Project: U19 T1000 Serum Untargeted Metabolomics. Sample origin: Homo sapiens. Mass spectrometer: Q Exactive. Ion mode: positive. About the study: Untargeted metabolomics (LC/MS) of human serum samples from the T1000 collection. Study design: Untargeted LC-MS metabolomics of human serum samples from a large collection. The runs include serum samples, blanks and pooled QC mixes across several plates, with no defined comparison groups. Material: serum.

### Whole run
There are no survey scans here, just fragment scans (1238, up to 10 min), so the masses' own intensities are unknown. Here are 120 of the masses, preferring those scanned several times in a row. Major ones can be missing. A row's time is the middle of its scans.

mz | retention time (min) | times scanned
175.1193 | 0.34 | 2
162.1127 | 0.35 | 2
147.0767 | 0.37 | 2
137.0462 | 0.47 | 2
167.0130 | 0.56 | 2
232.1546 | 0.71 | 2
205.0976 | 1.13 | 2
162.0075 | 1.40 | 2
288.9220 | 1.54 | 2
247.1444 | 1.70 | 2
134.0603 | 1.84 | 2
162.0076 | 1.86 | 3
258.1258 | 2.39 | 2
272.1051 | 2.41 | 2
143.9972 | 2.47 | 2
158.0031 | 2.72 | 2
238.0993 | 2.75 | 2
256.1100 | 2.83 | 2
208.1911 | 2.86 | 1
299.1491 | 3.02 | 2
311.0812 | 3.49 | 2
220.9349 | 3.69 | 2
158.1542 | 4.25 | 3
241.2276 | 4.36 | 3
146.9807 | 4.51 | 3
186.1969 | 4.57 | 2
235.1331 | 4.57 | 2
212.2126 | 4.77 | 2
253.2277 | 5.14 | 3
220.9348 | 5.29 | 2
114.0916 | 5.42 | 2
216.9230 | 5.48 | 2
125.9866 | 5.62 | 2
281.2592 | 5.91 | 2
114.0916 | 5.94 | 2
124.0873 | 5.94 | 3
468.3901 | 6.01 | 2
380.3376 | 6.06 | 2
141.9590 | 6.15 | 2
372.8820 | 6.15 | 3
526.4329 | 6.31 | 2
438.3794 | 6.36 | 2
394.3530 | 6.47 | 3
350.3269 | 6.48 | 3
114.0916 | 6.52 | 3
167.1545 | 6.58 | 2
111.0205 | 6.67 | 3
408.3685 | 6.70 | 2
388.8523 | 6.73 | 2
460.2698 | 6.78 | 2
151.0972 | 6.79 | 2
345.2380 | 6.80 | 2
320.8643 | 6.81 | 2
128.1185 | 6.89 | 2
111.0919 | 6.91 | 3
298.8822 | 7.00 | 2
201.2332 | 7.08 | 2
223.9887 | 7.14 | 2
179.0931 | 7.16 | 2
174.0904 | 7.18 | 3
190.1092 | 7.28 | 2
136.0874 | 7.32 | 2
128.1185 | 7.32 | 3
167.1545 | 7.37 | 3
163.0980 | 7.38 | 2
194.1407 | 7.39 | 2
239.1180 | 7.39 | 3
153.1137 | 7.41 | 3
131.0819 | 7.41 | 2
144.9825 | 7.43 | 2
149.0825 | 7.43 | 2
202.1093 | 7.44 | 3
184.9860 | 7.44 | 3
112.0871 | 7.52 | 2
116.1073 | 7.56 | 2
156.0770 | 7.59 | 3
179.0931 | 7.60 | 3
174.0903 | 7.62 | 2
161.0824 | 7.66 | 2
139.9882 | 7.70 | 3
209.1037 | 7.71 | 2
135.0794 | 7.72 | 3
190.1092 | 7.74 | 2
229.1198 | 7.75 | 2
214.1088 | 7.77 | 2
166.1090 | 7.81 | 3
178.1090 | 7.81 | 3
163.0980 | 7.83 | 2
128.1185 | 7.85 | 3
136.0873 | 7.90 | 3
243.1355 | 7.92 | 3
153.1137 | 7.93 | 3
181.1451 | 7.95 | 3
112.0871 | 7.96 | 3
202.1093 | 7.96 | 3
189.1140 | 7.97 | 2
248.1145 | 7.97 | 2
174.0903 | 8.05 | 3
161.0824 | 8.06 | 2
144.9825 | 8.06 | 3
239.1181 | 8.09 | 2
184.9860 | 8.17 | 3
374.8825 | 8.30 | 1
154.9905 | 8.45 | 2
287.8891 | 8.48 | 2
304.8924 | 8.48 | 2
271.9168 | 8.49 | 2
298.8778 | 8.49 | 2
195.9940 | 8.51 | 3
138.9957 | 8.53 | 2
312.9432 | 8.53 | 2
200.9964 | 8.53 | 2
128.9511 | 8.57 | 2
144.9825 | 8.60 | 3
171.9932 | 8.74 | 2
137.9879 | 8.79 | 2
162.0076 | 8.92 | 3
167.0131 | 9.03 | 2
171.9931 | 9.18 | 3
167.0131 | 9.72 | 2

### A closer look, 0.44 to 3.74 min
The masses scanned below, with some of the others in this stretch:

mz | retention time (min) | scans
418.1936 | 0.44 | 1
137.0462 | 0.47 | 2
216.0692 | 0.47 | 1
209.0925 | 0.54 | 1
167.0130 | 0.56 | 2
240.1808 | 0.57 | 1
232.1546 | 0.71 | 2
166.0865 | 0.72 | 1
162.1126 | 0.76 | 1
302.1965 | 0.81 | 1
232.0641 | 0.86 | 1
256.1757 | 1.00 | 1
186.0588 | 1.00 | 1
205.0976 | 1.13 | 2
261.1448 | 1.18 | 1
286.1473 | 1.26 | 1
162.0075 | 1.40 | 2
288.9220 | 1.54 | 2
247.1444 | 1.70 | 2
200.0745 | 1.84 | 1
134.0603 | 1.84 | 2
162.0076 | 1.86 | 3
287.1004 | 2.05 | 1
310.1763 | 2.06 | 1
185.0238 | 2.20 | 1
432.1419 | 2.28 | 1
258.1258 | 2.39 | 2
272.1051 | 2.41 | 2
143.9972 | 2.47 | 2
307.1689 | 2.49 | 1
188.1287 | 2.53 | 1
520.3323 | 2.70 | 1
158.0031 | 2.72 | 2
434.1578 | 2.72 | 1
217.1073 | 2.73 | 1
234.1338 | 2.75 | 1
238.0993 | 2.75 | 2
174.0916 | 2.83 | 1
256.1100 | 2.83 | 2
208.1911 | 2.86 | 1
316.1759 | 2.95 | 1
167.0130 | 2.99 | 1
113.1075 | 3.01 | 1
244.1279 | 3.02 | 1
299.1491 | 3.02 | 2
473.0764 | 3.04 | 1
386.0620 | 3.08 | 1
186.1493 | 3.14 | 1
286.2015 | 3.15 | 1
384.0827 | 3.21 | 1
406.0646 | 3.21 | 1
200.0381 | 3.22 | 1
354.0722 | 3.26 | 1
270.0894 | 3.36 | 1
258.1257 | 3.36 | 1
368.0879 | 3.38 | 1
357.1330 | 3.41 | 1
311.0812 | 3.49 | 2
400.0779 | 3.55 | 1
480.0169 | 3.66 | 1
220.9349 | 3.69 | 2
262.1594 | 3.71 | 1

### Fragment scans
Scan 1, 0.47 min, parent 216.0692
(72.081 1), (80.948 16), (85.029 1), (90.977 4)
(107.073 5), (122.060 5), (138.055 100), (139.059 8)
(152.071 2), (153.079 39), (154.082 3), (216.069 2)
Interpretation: Peaks explained: 138.055 C7H8NO2+, 122.060 C7H8NO+. Ion C9H14NO3S+, likely [M+H]+ of C9H13NO3S; structure open. Confidence 0.88.

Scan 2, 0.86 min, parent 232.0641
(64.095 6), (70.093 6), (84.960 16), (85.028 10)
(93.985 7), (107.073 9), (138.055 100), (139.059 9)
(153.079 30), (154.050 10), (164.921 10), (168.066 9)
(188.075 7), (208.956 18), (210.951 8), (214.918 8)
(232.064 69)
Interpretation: Ion C9H14NO4S+, likely [M+H]+ of C9H13NO4S; structure open. This spectrum alone may not be enough to confirm it. Confidence 0.70.
Structure candidates for C9H13NO4S [M+H]+, most likely first: 0.40 3,4-dimethoxy-2-(methylsulfonylmethyl)pyridine, COc1ccnc(CS(C)(=O)=O)c1OC; 0.60 none of these

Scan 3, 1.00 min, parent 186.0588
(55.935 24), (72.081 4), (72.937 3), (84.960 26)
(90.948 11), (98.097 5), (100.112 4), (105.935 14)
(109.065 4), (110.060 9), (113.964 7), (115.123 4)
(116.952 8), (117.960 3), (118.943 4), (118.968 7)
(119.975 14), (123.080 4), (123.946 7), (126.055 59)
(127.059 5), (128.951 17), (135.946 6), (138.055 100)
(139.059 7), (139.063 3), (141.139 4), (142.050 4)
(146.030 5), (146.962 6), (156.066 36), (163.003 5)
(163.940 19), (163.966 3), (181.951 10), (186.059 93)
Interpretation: Losses from the precursor: CH4S to 138.055. By mass alone: 138.055 C7H8NO2+, 126.055 C6H8NO2+, 110.060 C6H8NO+, 98.097 C6H12N+. Formula: undetermined. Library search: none.

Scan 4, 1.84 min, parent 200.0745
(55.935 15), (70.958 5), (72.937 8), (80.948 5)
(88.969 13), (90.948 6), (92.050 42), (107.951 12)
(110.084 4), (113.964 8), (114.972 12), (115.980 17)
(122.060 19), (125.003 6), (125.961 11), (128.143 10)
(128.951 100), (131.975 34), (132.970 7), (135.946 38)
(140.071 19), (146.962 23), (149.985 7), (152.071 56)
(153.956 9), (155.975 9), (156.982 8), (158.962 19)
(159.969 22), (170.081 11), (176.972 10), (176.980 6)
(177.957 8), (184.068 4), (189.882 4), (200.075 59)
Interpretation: Losses from the precursor: CH4S to 152.071. Best ion formula, uncertain: C9H14NO2S+. Much of the strong signal is not assigned to this ion.

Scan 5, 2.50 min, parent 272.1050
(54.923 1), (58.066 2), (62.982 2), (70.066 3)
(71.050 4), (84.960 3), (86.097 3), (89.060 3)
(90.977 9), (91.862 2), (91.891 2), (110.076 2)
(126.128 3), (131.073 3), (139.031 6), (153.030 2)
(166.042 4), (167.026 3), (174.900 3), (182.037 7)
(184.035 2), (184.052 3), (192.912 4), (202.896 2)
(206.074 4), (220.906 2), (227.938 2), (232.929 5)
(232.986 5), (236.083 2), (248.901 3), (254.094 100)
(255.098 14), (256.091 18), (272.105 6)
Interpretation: Ion C13H19ClNO3+, likely [M+H]+ of C13H18ClNO3; structure open. Confidence 0.94.
Structure candidates for C13H18ClNO3 [M+H]+, most likely first: 0.12 CC(NC(C)(CO)CO)C(=O)c1cccc(Cl)c1 (in silico); 0.04 CC1NC(C)(CO)COC1(O)c1cccc(Cl)c1 (in silico); 0.03 2-(3-chlorophenyl)-4-hydroxy-3,5,5-trimethylmorpholin-2-ol, CC1N(O)C(C)(C)COC1(O)c1cccc(Cl)c1; 0.81 none of these

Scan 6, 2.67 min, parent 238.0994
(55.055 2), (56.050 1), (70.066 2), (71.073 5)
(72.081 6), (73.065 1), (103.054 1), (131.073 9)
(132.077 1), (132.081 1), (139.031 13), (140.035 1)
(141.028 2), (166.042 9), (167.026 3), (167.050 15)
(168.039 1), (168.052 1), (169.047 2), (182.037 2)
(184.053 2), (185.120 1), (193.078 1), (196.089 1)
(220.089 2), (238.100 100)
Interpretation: Neutral formula C13H18ClNO2 ([M+H-H2O]+); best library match Radafaxine, SMILES CC1NC(C)(C)COC1(O)c1cccc(Cl)c1.

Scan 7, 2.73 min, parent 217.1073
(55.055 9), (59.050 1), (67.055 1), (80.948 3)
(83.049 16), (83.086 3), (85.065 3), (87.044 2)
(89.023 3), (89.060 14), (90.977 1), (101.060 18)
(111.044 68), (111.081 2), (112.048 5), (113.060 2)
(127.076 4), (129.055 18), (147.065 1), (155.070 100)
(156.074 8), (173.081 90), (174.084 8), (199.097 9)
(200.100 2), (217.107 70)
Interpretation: Peaks explained: 173.081 C8H13O4+, 155.070 C8H11O3+. Ion formula C10H17O5+; adduct and structure open. Confidence 0.99.

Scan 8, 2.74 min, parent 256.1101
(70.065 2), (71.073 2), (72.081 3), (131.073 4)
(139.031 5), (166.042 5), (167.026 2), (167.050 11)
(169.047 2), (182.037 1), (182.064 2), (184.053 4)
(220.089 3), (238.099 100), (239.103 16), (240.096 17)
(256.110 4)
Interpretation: Comes out with scan 6, and the two masses fit one molecule, C13H18ClNO2, as [M+H-H2O]+ there and [M+H]+ here. Neutral losses: H2O (water) to 238.099. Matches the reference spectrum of Radafaxine. Formula C13H18ClNO2, ion [M+H]+, structure CC1NC(C)(C)COC1(O)c1cccc(Cl)c1. Alternative with the same formula: hydroxybupropion (CC(NC(C)(C)CO)C(=O)c1cccc(Cl)c1).

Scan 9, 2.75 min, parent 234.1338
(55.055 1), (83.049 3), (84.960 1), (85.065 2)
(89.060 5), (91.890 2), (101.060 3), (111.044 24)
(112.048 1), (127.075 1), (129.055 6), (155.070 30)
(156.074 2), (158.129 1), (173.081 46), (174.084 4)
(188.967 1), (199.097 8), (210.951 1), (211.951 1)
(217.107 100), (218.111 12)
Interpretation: Assigned ions: 217.107 C10H17O5+, 173.081 C8H13O4+, 155.070 C8H11O3+. Ion formula C10H20NO5+; adduct and structure open. Confidence 1.00.

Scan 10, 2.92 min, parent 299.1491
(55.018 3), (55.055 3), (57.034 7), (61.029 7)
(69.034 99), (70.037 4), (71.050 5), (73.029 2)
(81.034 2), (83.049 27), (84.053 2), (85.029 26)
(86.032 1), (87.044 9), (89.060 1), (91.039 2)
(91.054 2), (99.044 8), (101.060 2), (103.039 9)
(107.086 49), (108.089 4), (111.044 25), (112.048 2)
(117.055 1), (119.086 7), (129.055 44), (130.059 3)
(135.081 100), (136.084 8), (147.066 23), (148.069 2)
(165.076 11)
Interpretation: Ion C15H23O6+, likely [M+H]+ of C15H22O6; structure open. Confidence 0.98.
Structure candidates for C15H22O6 [M+H]+, most likely first: 0.14 Cc1ccc(C2OCC(O)C(C(O)C(O)CO)O2)cc1C; 0.11 Cc1ccc(C2OC(CO)C(O)C(C(O)CO)O2)cc1C; 0.05 Cc1ccc(C2OCC(O)C(C(O)C(O)CO)O2)c(C)c1; 0.70 none of these

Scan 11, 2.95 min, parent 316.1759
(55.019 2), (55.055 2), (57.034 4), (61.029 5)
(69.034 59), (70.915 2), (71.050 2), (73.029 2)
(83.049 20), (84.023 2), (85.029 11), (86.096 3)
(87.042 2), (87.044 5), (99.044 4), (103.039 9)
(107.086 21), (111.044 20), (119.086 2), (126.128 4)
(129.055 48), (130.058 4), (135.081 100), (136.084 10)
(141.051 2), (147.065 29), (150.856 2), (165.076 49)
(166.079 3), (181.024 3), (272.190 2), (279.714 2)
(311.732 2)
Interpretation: Elutes with scan 10, and the two masses fit one molecule, C15H22O6, as [M+H]+ there and [M+NH4]+ here. That would make the ion C15H26NO6+.

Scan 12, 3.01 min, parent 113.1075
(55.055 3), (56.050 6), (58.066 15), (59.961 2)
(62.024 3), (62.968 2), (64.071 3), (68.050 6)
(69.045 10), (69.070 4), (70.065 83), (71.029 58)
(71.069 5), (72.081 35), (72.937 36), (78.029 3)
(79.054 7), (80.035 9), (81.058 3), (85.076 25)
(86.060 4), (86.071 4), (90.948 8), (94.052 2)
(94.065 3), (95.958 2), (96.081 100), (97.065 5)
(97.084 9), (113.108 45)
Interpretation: Assigned product ions: 96.081 C6H10N+, 85.076 C4H9N2+, 72.081 C4H10N+, 70.065 C4H8N+, 69.045 C3H5N2+, 58.066 C3H8N+. Ion formula C6H13N2+; adduct and structure open. Confidence 1.00.

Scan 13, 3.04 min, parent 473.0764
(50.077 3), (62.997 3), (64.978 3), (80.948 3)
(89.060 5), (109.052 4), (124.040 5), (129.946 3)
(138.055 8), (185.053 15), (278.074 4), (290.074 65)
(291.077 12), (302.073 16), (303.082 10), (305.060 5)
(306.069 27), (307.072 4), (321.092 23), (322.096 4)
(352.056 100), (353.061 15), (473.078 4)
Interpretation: By mass alone: 138.055 C7H8NO2+, 89.060 C4H9O2+. Formula: undetermined. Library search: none.

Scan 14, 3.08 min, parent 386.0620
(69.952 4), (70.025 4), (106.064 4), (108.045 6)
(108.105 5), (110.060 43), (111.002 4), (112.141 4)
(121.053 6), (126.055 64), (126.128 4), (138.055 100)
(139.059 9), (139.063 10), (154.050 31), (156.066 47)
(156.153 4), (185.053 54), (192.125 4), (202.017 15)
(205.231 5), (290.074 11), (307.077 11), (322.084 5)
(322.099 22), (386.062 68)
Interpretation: Peaks explained: 185.053 C8H7F2N2O+, 138.055 C7H8NO2+, 126.055 C6H8NO2+. Ion C15H14F2N3O5S+, likely [M+H]+ of C15H13F2N3O5S; structure open. Confidence 0.94. Class: Benzimidazoles.
Structure candidates for C15H13F2N3O5S [M+H]+, most likely first: 0.18 COc1c(CS(=O)(=O)c2nc3ccc(OC(F)F)cc3[nH]2)[nH]ccc1=O (in silico); 0.82 none of these

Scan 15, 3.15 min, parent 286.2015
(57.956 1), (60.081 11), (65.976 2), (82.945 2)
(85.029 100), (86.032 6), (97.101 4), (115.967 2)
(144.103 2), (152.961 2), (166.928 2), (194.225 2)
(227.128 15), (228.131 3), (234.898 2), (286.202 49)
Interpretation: acylcarnitine; CAR 8:1; C15H27NO4; [M+H]+. The chain is known only by its carbons and double bonds.

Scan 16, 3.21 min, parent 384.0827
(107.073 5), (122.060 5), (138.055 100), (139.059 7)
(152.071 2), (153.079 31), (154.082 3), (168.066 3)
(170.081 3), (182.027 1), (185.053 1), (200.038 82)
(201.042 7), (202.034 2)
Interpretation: Fragment formulas: 200.038 C8H10NO3S+, 138.055 C7H8NO2+. Pantoprazole, C16H15F2N3O4S, [M+H]+, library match (level 2). SMILES COc1ccnc(CS(=O)c2nc3ccc(OC(F)F)cc3[nH]2)c1OC

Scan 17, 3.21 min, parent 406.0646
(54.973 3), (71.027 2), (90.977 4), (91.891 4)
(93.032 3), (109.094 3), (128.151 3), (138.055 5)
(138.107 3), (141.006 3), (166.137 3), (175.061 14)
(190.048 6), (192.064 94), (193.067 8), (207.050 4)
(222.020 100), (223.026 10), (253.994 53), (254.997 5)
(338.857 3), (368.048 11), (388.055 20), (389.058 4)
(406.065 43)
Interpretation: Appears at about the same time as scan 16, and together they fit one molecule, C16H15F2N3O4S, as [M+H]+ there and [M+Na]+ here. Neutral formula C16H15F2N3O4S ([M+Na]+); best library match Pantoprazole, SMILES COc1ccnc(CS(=O)c2nc3ccc(OC(F)F)cc3[nH]2)c1OC.

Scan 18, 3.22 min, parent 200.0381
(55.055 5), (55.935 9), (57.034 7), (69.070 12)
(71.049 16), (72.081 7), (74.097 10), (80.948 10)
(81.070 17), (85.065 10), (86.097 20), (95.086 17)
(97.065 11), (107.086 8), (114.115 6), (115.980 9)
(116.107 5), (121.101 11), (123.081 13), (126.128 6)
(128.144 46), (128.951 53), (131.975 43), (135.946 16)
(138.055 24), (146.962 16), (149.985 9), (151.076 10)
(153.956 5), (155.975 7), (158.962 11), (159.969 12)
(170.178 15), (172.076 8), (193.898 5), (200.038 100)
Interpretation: Likely inorganic or metal-containing ion. Confidence 0.80.

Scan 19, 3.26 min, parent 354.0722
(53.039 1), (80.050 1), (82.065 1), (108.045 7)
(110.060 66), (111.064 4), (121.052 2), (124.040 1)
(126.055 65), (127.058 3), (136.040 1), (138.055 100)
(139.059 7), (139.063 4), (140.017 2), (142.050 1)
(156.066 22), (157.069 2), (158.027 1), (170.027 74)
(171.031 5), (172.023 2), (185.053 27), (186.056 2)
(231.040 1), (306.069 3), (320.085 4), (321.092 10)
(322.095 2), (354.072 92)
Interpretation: Formula C15H13F2N3O3S, ion [M+H]+. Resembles 4'-O-Demethyl pantoprazole sulfide (COc1c(CSc2nc3ccc(OC(F)F)cc3[nH]2)[nH]ccc1=O) but not peak for peak; possibly an isomer.

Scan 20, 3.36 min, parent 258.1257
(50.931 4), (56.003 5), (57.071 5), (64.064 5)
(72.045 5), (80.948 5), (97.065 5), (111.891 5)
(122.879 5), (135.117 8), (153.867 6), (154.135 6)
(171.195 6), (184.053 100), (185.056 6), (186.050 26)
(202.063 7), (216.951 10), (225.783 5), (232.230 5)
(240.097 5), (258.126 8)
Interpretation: Ion C13H21ClNO2+, likely [M+H]+ of C13H20ClNO2; structure open. This scan alone may not settle the call. Confidence 0.92.
Structure candidates for C13H20ClNO2 [M+H]+, most likely first: 0.41 CC(NC(C)(C)C)C(O)c1ccc(O)c(Cl)c1; 0.59 none of these

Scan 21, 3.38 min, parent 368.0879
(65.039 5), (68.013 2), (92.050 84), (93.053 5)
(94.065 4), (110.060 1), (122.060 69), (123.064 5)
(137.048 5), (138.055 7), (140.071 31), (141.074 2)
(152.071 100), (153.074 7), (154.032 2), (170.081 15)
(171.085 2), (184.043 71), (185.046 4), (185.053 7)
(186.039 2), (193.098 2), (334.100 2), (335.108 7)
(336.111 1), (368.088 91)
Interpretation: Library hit: Pantoprazole sulfide; C16H15F2N3O3S; [M+H]+; S(Cc1nccc(OC)c1OC)c1nc2cc(OC(F)F)ccc2[nH]1. A positional isomer or stereoisomer could give the same spectrum.

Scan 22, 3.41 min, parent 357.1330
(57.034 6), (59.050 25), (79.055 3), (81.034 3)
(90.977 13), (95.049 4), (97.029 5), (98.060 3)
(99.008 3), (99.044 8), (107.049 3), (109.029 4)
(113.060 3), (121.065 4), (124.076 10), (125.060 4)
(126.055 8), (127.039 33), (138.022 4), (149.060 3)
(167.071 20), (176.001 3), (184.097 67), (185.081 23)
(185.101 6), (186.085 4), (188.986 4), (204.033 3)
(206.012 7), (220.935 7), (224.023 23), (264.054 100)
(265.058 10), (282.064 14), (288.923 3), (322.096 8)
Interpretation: Assigned ions: 264.054 C9H14NO6S+, 224.023 C6H10NO6S+, 185.081 C9H13O4+, 184.097 C9H14NO3+, 127.039 C6H7O3+, 59.050 C3H7O+. Putatively topiramate (C12H21NO8S, [M+NH4]+): CC1(C)OC2COC3(COS(N)(=O)=O)OC(C)(C)OC3C2O1 Isomers are not excluded.

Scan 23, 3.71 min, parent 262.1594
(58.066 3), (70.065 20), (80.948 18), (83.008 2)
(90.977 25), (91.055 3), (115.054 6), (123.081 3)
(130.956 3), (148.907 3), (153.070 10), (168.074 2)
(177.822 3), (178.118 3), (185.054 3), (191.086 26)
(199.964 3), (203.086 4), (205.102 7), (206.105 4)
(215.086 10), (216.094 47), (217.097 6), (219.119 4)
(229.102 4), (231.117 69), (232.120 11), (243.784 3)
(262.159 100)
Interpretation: Ion formula C19H20N+; adduct and structure open. Confidence 1.00. Class: Dibenzocycloheptenes.

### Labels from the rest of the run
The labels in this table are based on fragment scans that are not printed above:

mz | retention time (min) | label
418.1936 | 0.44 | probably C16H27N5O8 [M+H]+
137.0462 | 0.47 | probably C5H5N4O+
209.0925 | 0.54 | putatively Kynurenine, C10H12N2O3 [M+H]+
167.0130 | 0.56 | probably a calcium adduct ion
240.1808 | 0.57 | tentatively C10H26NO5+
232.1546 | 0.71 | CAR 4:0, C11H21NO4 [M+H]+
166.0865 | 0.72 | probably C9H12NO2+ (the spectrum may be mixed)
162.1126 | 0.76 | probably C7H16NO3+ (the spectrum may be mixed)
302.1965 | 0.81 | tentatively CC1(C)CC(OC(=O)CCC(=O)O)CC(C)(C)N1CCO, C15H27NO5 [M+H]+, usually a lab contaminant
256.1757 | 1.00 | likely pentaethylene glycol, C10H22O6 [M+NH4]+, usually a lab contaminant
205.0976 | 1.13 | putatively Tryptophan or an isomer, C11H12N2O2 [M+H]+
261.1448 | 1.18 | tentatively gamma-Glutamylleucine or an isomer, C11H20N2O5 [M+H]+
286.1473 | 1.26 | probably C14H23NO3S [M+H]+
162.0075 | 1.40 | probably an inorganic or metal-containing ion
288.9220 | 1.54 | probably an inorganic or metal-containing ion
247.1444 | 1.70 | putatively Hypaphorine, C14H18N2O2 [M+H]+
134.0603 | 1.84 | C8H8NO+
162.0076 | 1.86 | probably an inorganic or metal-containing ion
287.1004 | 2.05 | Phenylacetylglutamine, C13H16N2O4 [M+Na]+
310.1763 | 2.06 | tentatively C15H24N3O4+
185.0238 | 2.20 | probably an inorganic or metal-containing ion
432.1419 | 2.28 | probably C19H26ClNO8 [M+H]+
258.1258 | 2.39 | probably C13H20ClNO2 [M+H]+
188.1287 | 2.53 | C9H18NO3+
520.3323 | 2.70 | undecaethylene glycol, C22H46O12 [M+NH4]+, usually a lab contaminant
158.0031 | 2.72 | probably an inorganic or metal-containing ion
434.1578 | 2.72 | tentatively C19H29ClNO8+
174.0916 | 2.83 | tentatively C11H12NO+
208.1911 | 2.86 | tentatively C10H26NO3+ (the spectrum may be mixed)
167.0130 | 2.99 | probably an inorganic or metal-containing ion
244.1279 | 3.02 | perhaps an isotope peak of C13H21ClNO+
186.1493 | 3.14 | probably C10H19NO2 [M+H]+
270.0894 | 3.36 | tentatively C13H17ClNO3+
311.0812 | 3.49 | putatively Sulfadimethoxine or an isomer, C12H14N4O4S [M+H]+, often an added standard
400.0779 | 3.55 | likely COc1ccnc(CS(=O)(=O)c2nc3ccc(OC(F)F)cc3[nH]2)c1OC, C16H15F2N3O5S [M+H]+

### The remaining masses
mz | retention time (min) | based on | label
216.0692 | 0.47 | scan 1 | probably C9H13NO3S [M+H]+
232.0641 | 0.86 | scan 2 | probably C9H13NO4S [M+H]+
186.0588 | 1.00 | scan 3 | unknown
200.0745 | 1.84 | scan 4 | tentatively C9H14NO2S+ (the spectrum may be mixed)
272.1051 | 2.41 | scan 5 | probably C13H18ClNO3 [M+H]+
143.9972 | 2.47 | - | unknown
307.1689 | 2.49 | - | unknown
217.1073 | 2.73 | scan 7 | C10H17O5+
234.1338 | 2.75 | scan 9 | C10H20NO5+
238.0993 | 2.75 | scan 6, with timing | probably [M+H-H2O]+ of the molecule that gives 256.1100 (putatively Radafaxine or an isomer)
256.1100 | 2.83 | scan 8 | putatively Radafaxine or an isomer, C13H18ClNO2 [M+H]+
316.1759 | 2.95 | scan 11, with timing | probably [M+NH4]+ of the molecule that gives 299.1491 (C15H22O6)
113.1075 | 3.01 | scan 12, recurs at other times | C6H13N2+ (perhaps background, or a peak's tail)
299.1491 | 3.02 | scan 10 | probably C15H22O6 [M+H]+
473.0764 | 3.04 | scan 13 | unknown
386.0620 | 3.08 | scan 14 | probably C15H13F2N3O5S [M+H]+
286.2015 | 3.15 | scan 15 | CAR 8:1, C15H27NO4 [M+H]+
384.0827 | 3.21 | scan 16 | putatively Pantoprazole, C16H15F2N3O4S [M+H]+
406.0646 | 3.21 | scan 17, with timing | probably [M+Na]+ of the molecule that gives 384.0827 (putatively Pantoprazole)
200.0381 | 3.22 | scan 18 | probably an inorganic or metal-containing ion
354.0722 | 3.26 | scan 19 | tentatively 4'-O-Demethyl pantoprazole sulfide or an isomer, C15H13F2N3O3S [M+H]+
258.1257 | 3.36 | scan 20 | probably C13H20ClNO2 [M+H]+
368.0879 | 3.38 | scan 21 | putatively Pantoprazole sulfide, C16H15F2N3O3S [M+H]+
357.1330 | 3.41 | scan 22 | putatively topiramate or an isomer, C12H21NO8S [M+NH4]+
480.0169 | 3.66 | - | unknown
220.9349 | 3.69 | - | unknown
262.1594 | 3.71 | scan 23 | C19H20N+

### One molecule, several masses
- At 2.83 min, 2 masses probably come from one molecule, putatively Radafaxine or an isomer (C13H18ClNO2): 256.1100 [M+H]+ and 238.0993 [M+H-H2O]+.
- At 3.02 min, 2 masses probably come from one molecule, C15H22O6: 299.1491 [M+H]+ and 316.1759 [M+NH4]+.
- At 3.21 min, 2 masses probably come from one molecule, putatively Pantoprazole (C16H15F2N3O4S): 384.0827 [M+H]+ and 406.0646 [M+Na]+.